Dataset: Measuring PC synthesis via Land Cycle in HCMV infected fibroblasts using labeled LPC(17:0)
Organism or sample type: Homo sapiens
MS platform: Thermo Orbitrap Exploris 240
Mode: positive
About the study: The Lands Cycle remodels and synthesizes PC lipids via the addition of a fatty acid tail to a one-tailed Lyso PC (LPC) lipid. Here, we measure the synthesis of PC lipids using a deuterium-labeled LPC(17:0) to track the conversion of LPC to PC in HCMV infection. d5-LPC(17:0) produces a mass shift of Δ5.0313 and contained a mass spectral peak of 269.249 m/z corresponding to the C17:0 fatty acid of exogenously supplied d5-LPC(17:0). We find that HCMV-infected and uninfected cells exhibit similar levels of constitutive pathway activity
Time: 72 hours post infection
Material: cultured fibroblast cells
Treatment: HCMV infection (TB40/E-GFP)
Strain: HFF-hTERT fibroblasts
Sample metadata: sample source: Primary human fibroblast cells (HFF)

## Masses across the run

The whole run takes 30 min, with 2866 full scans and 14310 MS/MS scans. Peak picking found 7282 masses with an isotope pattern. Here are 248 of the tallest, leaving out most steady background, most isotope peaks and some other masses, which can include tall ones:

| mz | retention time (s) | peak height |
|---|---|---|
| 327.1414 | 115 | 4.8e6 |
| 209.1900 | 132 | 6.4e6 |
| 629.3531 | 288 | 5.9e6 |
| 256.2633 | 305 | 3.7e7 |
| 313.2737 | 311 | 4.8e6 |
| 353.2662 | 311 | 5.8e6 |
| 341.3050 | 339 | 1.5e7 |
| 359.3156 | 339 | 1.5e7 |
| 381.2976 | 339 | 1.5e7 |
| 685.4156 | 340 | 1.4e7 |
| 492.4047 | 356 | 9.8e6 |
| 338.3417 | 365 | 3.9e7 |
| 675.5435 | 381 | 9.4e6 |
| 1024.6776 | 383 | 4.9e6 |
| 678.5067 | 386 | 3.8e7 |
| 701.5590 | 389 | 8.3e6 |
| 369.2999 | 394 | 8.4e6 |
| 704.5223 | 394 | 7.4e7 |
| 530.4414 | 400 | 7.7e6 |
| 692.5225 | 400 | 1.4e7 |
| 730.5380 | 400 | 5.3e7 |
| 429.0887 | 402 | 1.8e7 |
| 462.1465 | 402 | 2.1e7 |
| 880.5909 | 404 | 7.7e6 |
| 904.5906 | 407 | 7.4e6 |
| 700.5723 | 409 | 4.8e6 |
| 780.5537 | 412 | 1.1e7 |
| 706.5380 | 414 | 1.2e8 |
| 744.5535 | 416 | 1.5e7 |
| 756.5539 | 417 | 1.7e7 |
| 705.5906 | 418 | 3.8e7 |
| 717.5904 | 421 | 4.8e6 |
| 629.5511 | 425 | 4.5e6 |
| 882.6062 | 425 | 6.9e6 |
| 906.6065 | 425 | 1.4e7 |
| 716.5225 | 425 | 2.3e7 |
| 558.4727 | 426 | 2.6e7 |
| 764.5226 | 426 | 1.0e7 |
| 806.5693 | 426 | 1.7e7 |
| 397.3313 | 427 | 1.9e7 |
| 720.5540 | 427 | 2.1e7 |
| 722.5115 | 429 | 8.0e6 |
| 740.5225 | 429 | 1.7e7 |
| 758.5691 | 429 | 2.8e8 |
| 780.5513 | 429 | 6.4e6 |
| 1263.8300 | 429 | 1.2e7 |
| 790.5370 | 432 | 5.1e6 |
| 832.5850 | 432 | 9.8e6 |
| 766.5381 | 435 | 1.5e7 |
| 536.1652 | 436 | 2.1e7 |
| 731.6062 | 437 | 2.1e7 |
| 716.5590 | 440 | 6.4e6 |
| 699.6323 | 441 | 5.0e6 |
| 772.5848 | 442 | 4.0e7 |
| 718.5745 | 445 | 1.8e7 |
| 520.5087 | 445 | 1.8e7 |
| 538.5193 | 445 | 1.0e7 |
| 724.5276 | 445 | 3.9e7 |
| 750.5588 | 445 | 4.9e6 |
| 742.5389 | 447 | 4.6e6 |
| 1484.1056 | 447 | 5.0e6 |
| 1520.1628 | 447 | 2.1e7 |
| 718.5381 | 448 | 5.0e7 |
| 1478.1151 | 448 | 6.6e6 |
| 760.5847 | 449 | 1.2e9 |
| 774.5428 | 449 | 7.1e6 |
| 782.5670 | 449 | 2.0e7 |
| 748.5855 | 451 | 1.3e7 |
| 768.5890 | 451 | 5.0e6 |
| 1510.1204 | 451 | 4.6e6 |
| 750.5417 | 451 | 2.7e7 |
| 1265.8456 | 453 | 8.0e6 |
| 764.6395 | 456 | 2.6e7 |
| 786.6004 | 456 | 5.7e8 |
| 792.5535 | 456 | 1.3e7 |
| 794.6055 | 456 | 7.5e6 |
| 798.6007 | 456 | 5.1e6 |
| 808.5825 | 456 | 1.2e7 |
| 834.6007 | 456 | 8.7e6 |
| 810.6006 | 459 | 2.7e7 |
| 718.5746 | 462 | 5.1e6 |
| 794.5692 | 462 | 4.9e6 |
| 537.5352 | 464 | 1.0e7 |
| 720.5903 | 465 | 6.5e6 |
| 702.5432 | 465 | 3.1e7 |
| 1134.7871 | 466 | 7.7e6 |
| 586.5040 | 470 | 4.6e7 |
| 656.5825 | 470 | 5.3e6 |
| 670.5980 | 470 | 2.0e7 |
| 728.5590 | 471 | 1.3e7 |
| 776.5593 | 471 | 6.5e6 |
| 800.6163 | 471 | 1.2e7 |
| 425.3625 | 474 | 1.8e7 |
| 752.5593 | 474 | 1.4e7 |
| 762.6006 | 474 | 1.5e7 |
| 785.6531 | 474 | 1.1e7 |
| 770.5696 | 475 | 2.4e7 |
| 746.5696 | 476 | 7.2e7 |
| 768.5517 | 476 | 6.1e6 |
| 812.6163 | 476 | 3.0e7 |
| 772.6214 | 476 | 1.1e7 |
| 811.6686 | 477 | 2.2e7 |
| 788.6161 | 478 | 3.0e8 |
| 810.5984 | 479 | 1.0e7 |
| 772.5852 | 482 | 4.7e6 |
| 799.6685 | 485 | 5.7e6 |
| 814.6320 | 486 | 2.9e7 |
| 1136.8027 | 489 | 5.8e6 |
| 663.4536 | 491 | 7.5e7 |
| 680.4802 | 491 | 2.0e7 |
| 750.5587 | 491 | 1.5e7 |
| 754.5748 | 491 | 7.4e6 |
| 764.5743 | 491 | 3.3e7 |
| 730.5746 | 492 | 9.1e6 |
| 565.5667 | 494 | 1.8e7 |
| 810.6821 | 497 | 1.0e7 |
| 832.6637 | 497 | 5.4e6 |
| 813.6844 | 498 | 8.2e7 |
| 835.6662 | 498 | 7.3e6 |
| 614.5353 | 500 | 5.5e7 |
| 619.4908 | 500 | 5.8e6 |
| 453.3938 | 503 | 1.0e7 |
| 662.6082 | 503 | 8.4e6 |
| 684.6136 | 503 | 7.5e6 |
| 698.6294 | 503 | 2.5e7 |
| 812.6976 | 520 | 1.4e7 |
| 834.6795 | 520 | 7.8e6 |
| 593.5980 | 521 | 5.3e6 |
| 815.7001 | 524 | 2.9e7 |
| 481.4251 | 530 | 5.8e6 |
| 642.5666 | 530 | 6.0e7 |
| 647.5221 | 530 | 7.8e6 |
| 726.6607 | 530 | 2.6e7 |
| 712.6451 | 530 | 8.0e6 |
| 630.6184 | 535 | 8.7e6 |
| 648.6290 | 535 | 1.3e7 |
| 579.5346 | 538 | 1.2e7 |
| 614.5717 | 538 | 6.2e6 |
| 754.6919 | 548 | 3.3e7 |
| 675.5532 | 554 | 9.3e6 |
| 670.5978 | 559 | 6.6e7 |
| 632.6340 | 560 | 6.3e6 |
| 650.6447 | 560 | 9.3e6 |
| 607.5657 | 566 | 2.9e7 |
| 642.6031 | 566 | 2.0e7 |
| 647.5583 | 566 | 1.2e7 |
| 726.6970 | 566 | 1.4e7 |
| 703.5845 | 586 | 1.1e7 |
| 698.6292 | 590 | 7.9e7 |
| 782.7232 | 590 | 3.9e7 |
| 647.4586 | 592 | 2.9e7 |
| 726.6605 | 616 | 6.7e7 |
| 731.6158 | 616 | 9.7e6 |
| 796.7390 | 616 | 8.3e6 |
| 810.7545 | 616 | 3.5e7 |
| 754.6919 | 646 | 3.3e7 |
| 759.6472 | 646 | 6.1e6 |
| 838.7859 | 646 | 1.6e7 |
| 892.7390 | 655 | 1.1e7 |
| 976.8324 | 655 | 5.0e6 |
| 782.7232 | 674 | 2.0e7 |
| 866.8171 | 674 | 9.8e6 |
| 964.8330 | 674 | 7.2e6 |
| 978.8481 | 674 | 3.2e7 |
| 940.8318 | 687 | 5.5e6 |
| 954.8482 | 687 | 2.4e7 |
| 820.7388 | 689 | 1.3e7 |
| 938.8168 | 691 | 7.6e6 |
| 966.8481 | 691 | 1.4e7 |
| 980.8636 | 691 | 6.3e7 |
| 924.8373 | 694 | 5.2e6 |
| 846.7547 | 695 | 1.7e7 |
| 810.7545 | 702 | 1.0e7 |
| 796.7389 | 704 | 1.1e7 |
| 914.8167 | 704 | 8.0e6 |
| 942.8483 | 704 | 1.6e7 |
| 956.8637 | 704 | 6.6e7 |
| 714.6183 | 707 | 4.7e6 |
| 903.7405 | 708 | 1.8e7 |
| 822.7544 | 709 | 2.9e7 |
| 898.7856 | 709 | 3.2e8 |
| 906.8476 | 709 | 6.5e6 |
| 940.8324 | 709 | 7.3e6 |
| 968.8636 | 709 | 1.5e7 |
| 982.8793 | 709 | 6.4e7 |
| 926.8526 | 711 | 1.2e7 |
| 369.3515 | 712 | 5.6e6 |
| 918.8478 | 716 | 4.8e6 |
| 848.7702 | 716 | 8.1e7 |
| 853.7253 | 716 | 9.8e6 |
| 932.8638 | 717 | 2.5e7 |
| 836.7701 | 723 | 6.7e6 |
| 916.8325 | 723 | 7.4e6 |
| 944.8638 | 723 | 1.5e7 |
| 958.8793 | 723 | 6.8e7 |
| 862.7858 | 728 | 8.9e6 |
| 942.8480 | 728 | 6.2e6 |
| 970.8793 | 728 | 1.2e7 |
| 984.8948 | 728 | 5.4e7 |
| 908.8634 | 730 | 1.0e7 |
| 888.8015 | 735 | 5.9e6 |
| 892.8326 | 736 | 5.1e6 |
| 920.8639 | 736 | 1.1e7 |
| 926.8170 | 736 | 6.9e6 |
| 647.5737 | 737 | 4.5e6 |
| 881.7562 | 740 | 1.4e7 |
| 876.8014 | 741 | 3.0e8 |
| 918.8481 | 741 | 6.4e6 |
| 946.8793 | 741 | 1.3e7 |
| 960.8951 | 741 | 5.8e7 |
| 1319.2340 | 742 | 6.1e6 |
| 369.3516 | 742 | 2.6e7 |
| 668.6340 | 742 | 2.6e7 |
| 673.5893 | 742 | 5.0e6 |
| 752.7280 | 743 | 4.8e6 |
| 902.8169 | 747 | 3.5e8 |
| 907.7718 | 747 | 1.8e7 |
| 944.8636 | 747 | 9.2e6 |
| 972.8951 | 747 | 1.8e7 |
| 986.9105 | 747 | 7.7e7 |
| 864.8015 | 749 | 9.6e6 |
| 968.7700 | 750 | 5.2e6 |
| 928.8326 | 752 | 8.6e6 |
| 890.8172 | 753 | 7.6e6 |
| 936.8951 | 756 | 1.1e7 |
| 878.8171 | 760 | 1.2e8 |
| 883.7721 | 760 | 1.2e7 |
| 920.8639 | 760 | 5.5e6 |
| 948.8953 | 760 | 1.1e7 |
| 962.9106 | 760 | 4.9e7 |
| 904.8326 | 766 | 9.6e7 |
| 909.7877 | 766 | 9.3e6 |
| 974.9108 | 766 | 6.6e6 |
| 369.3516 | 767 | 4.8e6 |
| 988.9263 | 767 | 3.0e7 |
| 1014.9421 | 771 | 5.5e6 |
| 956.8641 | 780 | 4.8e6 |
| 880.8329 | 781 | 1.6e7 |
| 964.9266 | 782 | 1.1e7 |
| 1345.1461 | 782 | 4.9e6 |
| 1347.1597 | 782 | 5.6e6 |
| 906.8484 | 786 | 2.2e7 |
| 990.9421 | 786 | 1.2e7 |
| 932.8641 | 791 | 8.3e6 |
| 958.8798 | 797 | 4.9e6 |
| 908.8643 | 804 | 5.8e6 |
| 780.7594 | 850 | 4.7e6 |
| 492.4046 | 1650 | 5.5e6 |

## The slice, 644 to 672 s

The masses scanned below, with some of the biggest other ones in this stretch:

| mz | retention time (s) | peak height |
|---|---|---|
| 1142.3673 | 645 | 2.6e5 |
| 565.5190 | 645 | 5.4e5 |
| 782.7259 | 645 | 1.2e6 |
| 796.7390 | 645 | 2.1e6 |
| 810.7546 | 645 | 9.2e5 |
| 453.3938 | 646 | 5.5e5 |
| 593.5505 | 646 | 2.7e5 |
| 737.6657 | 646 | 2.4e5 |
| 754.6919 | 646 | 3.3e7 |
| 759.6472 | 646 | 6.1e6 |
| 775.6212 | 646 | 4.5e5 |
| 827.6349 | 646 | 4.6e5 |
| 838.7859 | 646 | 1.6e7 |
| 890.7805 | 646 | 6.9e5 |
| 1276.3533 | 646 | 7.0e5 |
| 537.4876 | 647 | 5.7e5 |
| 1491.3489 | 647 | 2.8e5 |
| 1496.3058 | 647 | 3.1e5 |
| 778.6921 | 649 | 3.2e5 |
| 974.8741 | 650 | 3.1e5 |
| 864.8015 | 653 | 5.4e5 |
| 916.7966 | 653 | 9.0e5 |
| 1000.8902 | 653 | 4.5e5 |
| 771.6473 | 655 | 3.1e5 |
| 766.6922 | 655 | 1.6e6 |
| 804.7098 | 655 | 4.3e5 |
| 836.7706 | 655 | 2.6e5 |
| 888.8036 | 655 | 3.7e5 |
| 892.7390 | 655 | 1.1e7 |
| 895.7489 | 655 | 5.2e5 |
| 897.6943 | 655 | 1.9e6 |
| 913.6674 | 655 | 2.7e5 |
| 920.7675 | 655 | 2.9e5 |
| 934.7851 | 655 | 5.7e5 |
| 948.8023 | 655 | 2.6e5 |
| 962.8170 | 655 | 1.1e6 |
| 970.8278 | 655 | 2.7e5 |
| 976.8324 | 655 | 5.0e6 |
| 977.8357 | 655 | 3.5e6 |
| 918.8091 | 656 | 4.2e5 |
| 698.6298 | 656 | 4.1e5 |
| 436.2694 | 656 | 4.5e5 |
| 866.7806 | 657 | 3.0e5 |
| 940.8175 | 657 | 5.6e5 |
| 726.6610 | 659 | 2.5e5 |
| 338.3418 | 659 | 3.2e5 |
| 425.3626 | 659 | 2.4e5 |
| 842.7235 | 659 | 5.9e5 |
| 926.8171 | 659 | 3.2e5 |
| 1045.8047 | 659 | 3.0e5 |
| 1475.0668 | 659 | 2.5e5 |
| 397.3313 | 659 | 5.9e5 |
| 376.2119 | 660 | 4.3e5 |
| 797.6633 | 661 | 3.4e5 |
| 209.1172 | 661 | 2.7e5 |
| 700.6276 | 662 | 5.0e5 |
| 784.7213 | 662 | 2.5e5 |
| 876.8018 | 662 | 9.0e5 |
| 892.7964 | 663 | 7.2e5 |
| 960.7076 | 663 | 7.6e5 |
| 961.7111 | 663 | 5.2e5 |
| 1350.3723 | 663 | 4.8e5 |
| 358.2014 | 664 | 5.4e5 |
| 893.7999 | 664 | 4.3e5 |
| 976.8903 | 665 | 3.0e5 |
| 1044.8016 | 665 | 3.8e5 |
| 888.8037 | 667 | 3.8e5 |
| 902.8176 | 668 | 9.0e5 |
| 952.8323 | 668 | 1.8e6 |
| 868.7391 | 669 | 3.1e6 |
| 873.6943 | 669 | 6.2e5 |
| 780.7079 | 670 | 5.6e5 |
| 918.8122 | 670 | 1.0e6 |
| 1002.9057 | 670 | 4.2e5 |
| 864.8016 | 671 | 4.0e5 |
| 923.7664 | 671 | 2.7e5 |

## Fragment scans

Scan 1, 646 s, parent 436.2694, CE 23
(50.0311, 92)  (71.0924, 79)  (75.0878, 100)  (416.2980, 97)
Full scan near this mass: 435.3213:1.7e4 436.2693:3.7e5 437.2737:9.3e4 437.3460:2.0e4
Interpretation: Tentative composition C24H38NO6+. Some main peaks are unassigned, so the spectrum may be mixed.

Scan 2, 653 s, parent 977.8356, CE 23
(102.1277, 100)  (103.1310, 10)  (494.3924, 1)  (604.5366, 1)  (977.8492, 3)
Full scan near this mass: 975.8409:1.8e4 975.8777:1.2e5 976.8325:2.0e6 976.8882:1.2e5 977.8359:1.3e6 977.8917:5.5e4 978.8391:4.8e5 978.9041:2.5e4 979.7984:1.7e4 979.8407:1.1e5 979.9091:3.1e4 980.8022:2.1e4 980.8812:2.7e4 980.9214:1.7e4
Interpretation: Ion formula C63H110NO6+; adduct and structure open. What was isolated is the M+1 isotope of that ion. (p = 0.91)

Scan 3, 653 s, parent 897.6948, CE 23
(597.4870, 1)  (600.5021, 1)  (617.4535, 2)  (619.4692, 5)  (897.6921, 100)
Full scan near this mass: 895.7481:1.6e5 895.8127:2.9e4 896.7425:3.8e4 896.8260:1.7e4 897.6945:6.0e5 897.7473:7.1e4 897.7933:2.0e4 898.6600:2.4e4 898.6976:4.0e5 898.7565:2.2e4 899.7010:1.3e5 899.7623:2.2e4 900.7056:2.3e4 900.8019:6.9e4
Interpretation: Tentative composition C57H94NaO6+.
Assigned peaks: 897.6921 C57H94NaO6+ precursor; 619.4692 C39H64NaO4+; 617.4535 C39H62NaO4+; 597.4870 C39H65O4+

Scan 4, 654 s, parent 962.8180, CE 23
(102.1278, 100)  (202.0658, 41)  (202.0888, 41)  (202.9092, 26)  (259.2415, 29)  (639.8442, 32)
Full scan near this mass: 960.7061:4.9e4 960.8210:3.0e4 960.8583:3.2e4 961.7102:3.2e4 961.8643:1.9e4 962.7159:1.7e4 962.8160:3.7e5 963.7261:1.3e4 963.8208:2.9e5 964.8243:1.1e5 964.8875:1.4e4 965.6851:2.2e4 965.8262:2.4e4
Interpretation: Tentative composition C62H108NO6+. (p = 0.63).
Assigned peaks: 259.2415 C19H31+; 202.0658 C15H8N+

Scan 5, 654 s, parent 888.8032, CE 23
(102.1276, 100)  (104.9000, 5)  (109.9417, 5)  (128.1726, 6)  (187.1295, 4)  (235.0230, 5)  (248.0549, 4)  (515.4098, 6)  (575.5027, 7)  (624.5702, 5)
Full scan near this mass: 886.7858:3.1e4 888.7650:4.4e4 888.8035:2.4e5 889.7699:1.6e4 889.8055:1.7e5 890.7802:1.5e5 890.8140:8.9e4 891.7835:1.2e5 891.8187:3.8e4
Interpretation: Tentative composition C56H106NO6+. A better scan would help confirm this. (p = 0.77).
Assigned peaks: 575.5027 C37H67O4+

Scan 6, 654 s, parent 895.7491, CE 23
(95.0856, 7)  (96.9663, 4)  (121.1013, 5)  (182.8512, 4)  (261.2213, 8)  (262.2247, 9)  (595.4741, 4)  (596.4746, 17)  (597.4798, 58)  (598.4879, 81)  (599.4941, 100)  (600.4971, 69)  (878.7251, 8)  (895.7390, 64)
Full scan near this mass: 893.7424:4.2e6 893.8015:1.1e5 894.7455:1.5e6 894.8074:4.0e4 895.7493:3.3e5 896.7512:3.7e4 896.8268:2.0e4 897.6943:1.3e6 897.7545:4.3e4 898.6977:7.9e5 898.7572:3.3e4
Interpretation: Formula: undetermined. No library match.

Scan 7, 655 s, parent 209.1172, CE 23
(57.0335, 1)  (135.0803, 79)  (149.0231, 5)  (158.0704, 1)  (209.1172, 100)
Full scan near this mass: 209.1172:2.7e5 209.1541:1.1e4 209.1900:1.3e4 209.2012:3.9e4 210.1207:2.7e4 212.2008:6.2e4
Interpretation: Ion formula C12H17O3+; adduct and structure open. (p = 0.98).
Assigned peaks: 209.1172 C12H17O3+ precursor; 135.0803 C9H11O+ (C3H6O2 lost)

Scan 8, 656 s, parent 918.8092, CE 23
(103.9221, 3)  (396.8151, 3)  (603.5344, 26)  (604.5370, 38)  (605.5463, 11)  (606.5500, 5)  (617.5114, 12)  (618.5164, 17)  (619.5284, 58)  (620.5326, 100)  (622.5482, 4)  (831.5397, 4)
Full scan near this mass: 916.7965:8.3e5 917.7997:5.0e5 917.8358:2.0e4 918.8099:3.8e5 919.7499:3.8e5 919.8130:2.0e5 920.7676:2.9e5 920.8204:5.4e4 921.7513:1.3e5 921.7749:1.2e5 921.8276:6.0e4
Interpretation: Formula: undetermined. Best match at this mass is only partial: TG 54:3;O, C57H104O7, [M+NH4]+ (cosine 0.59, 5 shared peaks).

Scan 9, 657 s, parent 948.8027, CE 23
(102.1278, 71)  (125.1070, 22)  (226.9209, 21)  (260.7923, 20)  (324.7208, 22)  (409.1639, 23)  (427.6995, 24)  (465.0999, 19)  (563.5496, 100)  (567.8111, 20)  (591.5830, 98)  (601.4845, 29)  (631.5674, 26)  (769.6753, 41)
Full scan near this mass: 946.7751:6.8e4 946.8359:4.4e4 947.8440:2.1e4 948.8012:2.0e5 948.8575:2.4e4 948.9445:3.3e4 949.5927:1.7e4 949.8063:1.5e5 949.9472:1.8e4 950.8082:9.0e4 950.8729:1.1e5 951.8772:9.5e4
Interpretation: Formula: undetermined. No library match.

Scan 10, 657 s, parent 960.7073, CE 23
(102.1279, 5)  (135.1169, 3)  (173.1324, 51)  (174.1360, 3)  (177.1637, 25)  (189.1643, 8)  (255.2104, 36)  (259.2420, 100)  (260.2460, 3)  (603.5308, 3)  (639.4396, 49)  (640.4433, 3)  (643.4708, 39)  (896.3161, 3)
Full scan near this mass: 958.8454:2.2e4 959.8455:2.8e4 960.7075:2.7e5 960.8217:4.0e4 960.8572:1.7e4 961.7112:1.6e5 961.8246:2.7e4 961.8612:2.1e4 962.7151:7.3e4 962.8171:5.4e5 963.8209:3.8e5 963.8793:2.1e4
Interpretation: Tentative composition C63H94NO6+. (p = 0.72).
Assigned peaks: 643.4708 C43H63O4+; 639.4396 C43H59O4+; 259.2420 C19H31+; 255.2104 C19H27+; 189.1643 C14H21+; 177.1637 C13H21+; 173.1324 C13H17+

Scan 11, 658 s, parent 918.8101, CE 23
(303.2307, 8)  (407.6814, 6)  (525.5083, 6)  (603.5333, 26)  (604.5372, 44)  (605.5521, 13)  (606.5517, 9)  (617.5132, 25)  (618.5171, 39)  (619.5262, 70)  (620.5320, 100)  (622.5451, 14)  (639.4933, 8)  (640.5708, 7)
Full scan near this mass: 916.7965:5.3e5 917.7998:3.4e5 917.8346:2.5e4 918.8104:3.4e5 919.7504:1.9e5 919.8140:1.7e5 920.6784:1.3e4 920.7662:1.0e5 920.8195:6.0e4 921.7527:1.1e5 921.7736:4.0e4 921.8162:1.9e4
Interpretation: Formula: undetermined. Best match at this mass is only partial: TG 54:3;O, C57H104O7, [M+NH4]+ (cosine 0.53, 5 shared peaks).

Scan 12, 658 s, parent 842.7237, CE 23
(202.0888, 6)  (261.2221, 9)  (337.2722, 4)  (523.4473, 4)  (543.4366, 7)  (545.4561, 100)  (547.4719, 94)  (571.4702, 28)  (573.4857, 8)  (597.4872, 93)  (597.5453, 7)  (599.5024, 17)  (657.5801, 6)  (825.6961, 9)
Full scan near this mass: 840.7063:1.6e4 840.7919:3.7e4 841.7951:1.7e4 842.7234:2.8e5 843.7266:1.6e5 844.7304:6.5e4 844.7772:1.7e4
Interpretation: triacylglycerol; TG 50:5; C53H92O6; [M+NH4]+.
Assigned peaks: 825.6961 C53H93O6+ (NH3 lost); 657.5801 C43H77O4+ (C10H19NO2 lost); 599.5024 C39H67O4+; 597.5453 C37H73O5+; 597.4872 C39H65O4+; 571.4702 C37H63O4+; 547.4719 C35H63O4+; 545.4561 C35H61O4+; 261.2221 C18H29O+

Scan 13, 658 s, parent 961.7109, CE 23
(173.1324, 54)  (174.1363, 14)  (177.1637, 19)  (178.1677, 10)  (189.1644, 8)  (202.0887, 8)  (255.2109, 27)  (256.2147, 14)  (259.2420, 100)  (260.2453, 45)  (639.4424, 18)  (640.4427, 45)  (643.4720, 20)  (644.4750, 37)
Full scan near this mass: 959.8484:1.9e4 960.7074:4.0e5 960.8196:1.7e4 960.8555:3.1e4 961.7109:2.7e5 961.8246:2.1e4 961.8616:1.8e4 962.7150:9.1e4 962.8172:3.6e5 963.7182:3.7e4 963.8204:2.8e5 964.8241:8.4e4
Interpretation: Tentative composition C63H94NO6+. What was isolated is the M+1 isotope of that ion. (p = 0.71)

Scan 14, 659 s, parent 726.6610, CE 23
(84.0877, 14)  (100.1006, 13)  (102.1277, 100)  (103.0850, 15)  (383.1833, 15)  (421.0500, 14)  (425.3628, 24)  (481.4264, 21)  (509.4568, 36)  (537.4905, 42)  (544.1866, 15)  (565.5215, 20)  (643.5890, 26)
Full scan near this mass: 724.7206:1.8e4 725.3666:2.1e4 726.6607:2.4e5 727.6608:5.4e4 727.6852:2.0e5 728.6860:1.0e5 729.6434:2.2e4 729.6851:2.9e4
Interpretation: Ion formula C44H88NO6+; adduct and structure open. (p = 0.99). Likely class: Glycerolipids.
Assigned peaks: 643.5890 C42H77NO3+•; 509.4568 C32H61O4+; 425.3628 C26H49O4+

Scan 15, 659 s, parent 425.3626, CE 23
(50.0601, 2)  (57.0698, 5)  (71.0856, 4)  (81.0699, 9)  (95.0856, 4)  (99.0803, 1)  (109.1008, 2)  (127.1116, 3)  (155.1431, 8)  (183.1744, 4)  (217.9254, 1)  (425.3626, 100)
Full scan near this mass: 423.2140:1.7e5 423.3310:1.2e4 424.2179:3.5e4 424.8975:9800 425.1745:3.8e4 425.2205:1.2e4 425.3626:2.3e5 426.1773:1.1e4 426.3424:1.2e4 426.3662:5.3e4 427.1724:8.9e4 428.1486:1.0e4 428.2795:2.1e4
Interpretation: Ion formula C26H49O4+; adduct and structure open. Possibly formed in the source. (p = 1.00).
Assigned peaks: 425.3626 C26H49O4+ precursor; 183.1744 C12H23O+; 155.1431 C10H19O+; 127.1116 C8H15O+; 109.1008 C8H13+; 99.0803 C6H11O+; 95.0856 C7H11+; 81.0699 C6H9+; 71.0856 C5H11+; 57.0698 C4H9+

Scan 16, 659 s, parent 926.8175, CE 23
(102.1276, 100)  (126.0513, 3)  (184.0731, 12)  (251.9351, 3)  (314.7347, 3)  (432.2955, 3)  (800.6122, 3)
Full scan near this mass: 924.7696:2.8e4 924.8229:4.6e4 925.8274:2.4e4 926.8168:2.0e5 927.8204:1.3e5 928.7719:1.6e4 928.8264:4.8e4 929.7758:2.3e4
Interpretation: Tentative composition C59H108NO6+. (p = 0.74)

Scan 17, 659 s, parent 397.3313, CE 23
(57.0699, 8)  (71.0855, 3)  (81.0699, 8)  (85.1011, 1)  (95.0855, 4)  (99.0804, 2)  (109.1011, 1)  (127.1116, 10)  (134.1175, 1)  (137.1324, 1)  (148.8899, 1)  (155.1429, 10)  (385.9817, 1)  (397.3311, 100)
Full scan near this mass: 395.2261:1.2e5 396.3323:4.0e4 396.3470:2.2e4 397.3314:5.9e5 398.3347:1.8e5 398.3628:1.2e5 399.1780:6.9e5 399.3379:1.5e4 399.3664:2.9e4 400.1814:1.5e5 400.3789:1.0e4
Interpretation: Ion formula C24H45O4+; adduct and structure open. (p = 0.99). Likely class: Fatty Acyls. Possibly formed in the source.
Assigned peaks: 397.3311 C24H45O4+ precursor; 155.1429 C10H19O+; 137.1324 C10H17+; 127.1116 C8H15O+; 109.1011 C8H13+; 99.0804 C6H11O+; 95.0855 C7H11+; 85.1011 C6H13+; 81.0699 C6H9+; 71.0855 C5H11+; 57.0699 C4H9+

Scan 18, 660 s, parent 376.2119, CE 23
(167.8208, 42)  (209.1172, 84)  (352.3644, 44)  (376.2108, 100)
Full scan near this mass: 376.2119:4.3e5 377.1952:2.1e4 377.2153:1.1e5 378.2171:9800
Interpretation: Tentative composition C21H30NO5+. A better scan would help confirm this.

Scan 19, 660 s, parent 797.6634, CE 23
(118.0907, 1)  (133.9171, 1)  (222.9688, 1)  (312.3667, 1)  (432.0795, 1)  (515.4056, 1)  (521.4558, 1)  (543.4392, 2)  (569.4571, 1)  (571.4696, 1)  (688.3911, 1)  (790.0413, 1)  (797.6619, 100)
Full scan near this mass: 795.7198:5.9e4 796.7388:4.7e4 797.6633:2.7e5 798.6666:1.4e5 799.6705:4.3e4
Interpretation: Tentative composition C49H90NaO6+. A better scan would help confirm this.

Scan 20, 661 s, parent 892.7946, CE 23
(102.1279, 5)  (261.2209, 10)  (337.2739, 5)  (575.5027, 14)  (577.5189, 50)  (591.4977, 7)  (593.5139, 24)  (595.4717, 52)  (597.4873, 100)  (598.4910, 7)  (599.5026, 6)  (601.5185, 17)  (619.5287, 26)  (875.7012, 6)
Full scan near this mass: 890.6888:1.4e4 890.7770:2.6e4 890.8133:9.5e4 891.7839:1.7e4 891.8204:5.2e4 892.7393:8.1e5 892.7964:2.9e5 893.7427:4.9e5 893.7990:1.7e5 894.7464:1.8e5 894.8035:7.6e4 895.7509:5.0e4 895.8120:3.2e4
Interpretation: Ion formula C55H106NO7+; adduct and structure open. Some main peaks are unassigned, so the spectrum may be mixed. The spectrum may be mixed.

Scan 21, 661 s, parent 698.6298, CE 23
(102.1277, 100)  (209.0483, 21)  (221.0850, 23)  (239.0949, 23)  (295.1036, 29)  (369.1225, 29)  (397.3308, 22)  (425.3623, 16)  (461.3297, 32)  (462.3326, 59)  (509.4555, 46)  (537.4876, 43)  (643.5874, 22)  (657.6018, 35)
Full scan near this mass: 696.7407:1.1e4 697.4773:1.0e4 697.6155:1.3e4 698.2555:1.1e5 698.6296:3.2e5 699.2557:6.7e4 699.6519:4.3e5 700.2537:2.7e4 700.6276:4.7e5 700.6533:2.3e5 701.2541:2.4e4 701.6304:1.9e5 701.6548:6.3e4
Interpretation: Ion formula C42H84NO6+; adduct and structure open. (p = 0.94). Likely class: Glycerolipids.
Assigned peaks: 657.6018 C40H81O6+ (C2H3N lost); 643.5874 C39H79O6+ (C3H5N lost); 537.4876 C34H65O4+ (C8H19NO2 lost); 509.4555 C32H61O4+ (C10H23NO2 lost); 425.3623 C26H49O4+; 397.3308 C24H45O4+

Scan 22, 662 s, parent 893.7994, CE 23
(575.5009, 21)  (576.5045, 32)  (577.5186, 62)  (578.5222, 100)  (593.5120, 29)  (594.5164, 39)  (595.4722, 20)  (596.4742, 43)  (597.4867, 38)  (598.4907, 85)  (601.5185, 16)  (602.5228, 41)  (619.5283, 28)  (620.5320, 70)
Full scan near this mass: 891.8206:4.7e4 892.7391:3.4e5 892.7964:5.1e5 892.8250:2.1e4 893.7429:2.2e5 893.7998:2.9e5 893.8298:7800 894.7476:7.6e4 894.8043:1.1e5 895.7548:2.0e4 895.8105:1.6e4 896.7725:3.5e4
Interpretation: Tentative composition C55H106NO7+. What was isolated is the M+1 isotope of that ion.

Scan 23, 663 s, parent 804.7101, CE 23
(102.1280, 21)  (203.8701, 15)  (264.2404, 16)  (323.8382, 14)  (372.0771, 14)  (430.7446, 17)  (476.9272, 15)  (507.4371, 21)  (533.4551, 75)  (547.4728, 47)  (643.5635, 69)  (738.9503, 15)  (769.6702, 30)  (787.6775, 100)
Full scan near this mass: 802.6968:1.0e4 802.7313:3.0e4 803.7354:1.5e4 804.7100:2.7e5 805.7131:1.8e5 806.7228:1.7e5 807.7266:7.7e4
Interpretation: Tentative composition C50H94NO6+. A better scan would help confirm this.

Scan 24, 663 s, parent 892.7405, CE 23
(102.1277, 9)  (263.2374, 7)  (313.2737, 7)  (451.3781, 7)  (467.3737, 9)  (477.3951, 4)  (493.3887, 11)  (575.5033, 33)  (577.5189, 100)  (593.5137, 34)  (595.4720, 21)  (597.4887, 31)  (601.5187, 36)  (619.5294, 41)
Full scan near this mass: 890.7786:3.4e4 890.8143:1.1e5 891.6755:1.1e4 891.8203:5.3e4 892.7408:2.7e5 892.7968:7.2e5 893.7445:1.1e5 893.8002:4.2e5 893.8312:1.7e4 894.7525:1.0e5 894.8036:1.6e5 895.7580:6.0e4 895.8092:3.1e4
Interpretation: Elutes with scan 3, and the two masses fit one molecule, C57H94O6, as [M+Na]+ there and [M+NH4]+ here. So this ion is probably C57H98NO6+.
Assigned peaks: 619.5294 C39H71O5+; 601.5187 C39H69O4+; 597.4887 C39H65O4+; 595.4720 C39H63O4+; 593.5137 C37H69O5+; 577.5189 C37H69O4+; 575.5033 C37H67O4+; 493.3887 C30H53O5+; 467.3737 C28H51O5+; 451.3781 C28H51O4+; 313.2737 C19H37O3+; 263.2374 C18H31O+

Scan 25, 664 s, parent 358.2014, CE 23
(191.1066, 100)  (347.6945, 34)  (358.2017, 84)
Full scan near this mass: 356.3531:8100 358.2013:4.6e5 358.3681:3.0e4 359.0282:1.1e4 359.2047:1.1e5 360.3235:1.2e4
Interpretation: Tentative composition C21H28NO4+. A better scan would help confirm this. (p = 0.86).
Assigned peaks: 358.2017 C21H28NO4+ precursor; 191.1066 C12H15O2+ (C9H13NO2 lost)

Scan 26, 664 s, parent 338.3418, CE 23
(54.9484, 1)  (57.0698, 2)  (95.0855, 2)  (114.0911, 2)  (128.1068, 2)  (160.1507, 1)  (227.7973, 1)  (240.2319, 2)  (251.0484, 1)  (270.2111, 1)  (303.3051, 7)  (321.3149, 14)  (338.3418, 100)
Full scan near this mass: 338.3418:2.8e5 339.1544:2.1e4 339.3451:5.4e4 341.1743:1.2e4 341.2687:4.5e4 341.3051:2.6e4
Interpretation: Likely formula C22H43NO ([M+H]+, ion C22H44NO+). (p = 0.81).
Assigned peaks: 338.3418 C22H44NO+ precursor; 321.3149 C22H41O+ (NH3 lost); 303.3051 C22H39+ (H2O + NH3 lost); 240.2319 C15H30NO+ (C7H14 lost); 128.1068 C7H14NO+; 114.0911 C6H12NO+; 95.0855 C7H11+; 57.0698 C4H9+

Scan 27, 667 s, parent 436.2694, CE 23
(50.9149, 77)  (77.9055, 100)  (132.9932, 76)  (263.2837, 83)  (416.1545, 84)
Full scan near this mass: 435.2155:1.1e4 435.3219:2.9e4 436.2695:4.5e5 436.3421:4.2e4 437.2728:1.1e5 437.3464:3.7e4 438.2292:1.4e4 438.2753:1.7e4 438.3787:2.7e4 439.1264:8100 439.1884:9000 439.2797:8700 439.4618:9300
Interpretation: Tentative composition C24H38NO6+. Some main peaks are unassigned, so the spectrum may be mixed.

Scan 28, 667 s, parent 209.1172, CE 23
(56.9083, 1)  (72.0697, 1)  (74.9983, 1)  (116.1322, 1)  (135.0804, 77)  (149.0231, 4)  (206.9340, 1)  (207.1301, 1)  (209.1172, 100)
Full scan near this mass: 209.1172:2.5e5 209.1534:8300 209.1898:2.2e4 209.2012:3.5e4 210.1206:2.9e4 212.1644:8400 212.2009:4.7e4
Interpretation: Ion formula C12H17O3+; adduct and structure open. (p = 0.96).
Assigned peaks: 209.1172 C12H17O3+ precursor; 135.0804 C9H11O+ (C3H6O2 lost)

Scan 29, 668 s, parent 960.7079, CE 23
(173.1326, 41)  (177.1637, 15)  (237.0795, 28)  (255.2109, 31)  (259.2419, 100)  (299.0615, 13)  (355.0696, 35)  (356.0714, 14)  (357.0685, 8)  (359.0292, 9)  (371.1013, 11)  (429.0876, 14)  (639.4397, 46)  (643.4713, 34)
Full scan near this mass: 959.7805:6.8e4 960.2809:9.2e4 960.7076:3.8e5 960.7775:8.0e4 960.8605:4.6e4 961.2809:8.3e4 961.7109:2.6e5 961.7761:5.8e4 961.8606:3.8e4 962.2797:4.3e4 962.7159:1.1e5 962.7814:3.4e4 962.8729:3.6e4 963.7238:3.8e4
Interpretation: Tentative composition C63H94NO6+. A better scan would help confirm this. (p = 0.71).
Assigned peaks: 643.4713 C43H63O4+; 639.4397 C43H59O4+; 259.2419 C19H31+; 255.2109 C19H27+; 177.1637 C13H21+; 173.1326 C13H17+

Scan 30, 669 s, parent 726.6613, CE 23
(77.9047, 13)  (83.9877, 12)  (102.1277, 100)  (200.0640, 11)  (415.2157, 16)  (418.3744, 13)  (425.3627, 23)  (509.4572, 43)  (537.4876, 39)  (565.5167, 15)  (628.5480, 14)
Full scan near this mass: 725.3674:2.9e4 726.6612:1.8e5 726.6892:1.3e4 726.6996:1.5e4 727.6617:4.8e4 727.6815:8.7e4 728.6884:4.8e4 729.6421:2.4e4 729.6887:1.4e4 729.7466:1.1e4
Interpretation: Ion formula C44H88NO6+; adduct and structure open. (p = 0.99). Likely class: Glycerolipids.
Assigned peaks: 537.4876 C34H65O4+ (C10H23NO2 lost); 509.4572 C32H61O4+; 425.3627 C26H49O4+

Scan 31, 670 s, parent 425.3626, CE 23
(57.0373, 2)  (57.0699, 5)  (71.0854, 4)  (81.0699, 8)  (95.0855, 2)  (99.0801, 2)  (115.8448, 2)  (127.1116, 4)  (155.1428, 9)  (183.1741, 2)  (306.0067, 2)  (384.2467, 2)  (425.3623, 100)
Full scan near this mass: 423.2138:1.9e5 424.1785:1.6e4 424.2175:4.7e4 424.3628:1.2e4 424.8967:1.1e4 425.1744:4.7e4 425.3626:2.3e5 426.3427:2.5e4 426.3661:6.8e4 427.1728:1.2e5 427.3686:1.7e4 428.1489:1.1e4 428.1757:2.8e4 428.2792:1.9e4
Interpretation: Ion formula C26H49O4+; adduct and structure open. Possibly formed in the source. (p = 1.00).
Assigned peaks: 425.3623 C26H49O4+ precursor; 183.1741 C12H23O+; 155.1428 C10H19O+; 127.1116 C8H15O+; 99.0801 C6H11O+; 95.0855 C7H11+; 81.0699 C6H9+; 71.0854 C5H11+; 57.0699 C4H9+

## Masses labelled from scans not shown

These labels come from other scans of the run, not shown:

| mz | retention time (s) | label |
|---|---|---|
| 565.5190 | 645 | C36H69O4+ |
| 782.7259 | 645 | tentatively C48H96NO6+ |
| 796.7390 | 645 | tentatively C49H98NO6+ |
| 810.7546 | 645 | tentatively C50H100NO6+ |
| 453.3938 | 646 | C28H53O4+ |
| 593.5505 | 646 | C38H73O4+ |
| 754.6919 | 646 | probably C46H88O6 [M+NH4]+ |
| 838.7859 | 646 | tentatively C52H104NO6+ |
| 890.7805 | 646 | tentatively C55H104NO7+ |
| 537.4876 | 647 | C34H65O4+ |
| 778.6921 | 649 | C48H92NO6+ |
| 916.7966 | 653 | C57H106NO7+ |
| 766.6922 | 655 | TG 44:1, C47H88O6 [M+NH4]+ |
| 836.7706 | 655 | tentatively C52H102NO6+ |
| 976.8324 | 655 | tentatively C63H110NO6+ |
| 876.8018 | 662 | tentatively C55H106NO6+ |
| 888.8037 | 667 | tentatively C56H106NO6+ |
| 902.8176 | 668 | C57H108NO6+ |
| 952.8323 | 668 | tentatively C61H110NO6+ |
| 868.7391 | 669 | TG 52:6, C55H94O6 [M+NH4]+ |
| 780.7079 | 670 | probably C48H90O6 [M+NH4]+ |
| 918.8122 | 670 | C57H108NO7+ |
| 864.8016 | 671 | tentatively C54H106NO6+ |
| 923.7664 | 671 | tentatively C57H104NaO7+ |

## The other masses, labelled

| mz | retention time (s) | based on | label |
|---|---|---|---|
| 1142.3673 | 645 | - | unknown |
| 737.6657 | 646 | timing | probably [M+H]+ of the molecule that gives 754.6919 (C46H88O6) |
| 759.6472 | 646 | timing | probably [M+Na]+ of the molecule that gives 754.6919 (C46H88O6) |
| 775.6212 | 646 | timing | probably [M+K]+ of the molecule that gives 754.6919 (C46H88O6) |
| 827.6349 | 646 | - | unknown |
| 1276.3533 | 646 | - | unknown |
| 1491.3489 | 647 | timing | probably [2M+NH4]+ of the molecule that gives 754.6919 (C46H88O6) |
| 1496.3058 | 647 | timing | probably [2M+Na]+ of the molecule that gives 754.6919 (C46H88O6) |
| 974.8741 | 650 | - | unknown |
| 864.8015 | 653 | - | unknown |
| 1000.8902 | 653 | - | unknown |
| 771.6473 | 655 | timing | probably [M+Na]+ of the molecule that gives 766.6922 (TG 44:1) |
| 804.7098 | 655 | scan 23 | tentatively C50H94NO6+ |
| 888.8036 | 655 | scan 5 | tentatively C56H106NO6+ |
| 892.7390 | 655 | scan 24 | tentatively C57H98NO6+ (the spectrum may be mixed), which with 897.6943 and 913.6674 fits [M+NH4]+ of C57H94O6 |
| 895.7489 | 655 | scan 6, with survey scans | probably an isotope peak of 892.7390 |
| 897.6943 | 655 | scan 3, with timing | probably [M+Na]+ of the molecule that gives 892.7390 (tentatively C57H94O6) |
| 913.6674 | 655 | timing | probably [M+K]+ of the molecule that gives 892.7390 (tentatively C57H94O6) |
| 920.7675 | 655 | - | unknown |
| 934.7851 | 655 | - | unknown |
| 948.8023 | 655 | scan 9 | unknown |
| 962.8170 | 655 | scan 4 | tentatively C62H108NO6+ |
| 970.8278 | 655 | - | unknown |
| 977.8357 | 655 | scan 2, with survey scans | probably an isotope peak of 976.8324 |
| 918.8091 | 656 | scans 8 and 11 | unknown |
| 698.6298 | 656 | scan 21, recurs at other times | C42H84NO6+ (perhaps background, or a peak's tail) |
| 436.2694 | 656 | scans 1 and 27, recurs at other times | tentatively C24H38NO6+ (the spectrum may be mixed) (perhaps background, or a peak's tail) |
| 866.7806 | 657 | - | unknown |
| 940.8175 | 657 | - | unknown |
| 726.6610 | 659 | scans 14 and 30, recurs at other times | C44H88NO6+ (perhaps background, or a peak's tail) |
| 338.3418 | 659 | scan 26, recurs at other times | probably C22H43NO [M+H]+ (perhaps background, or a peak's tail) |
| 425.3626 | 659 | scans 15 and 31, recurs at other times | C26H49O4+ (perhaps background, or a peak's tail) |
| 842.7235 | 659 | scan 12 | TG 50:5, C53H92O6 [M+NH4]+ |
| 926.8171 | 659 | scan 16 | tentatively C59H108NO6+ |
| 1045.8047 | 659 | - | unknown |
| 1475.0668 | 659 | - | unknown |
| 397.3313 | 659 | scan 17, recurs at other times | C24H45O4+ (perhaps background, or a peak's tail) |
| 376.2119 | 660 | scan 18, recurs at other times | tentatively C21H30NO5+ (perhaps background, or a peak's tail) |
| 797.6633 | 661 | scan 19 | tentatively C49H90NaO6+ |
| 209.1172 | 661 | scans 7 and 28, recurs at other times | C12H17O3+ (perhaps background, or a peak's tail) |
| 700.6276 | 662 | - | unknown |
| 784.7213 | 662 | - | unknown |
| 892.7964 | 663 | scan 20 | probably C55H106NO7+ (the spectrum may be mixed) |
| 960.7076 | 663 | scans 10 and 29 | tentatively C63H94NO6+ |
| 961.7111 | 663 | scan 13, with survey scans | probably an isotope peak of 960.7076 |
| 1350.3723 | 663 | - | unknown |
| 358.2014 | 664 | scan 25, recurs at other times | tentatively C21H28NO4+ (perhaps background, or a peak's tail) |
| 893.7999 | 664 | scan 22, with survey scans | probably an isotope peak of 892.7964 |
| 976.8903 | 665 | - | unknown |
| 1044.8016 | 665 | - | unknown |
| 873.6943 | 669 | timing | probably [M+Na]+ of the molecule that gives 868.7391 (TG 52:6) |
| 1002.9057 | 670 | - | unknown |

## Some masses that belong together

- At 646 s, 6 masses probably come from one molecule, C46H88O6: 754.6919 [M+NH4]+, 737.6657 [M+H]+, 759.6472 [M+Na]+, 775.6212 [M+K]+, 1496.3058 [2M+Na]+ and 1491.3489 [2M+NH4]+.
- At 655 s, 2 masses probably come from one molecule, TG 44:1 (C47H88O6): 766.6922 [M+NH4]+ and 771.6473 [M+Na]+.
- At 655 s, 3 masses probably come from one molecule, C57H94O6: 892.7390 [M+NH4]+, 897.6943 [M+Na]+ and 913.6674 [M+K]+.
- At 669 s, 2 masses probably come from one molecule, TG 52:6 (C55H94O6): 868.7391 [M+NH4]+ and 873.6943 [M+Na]+.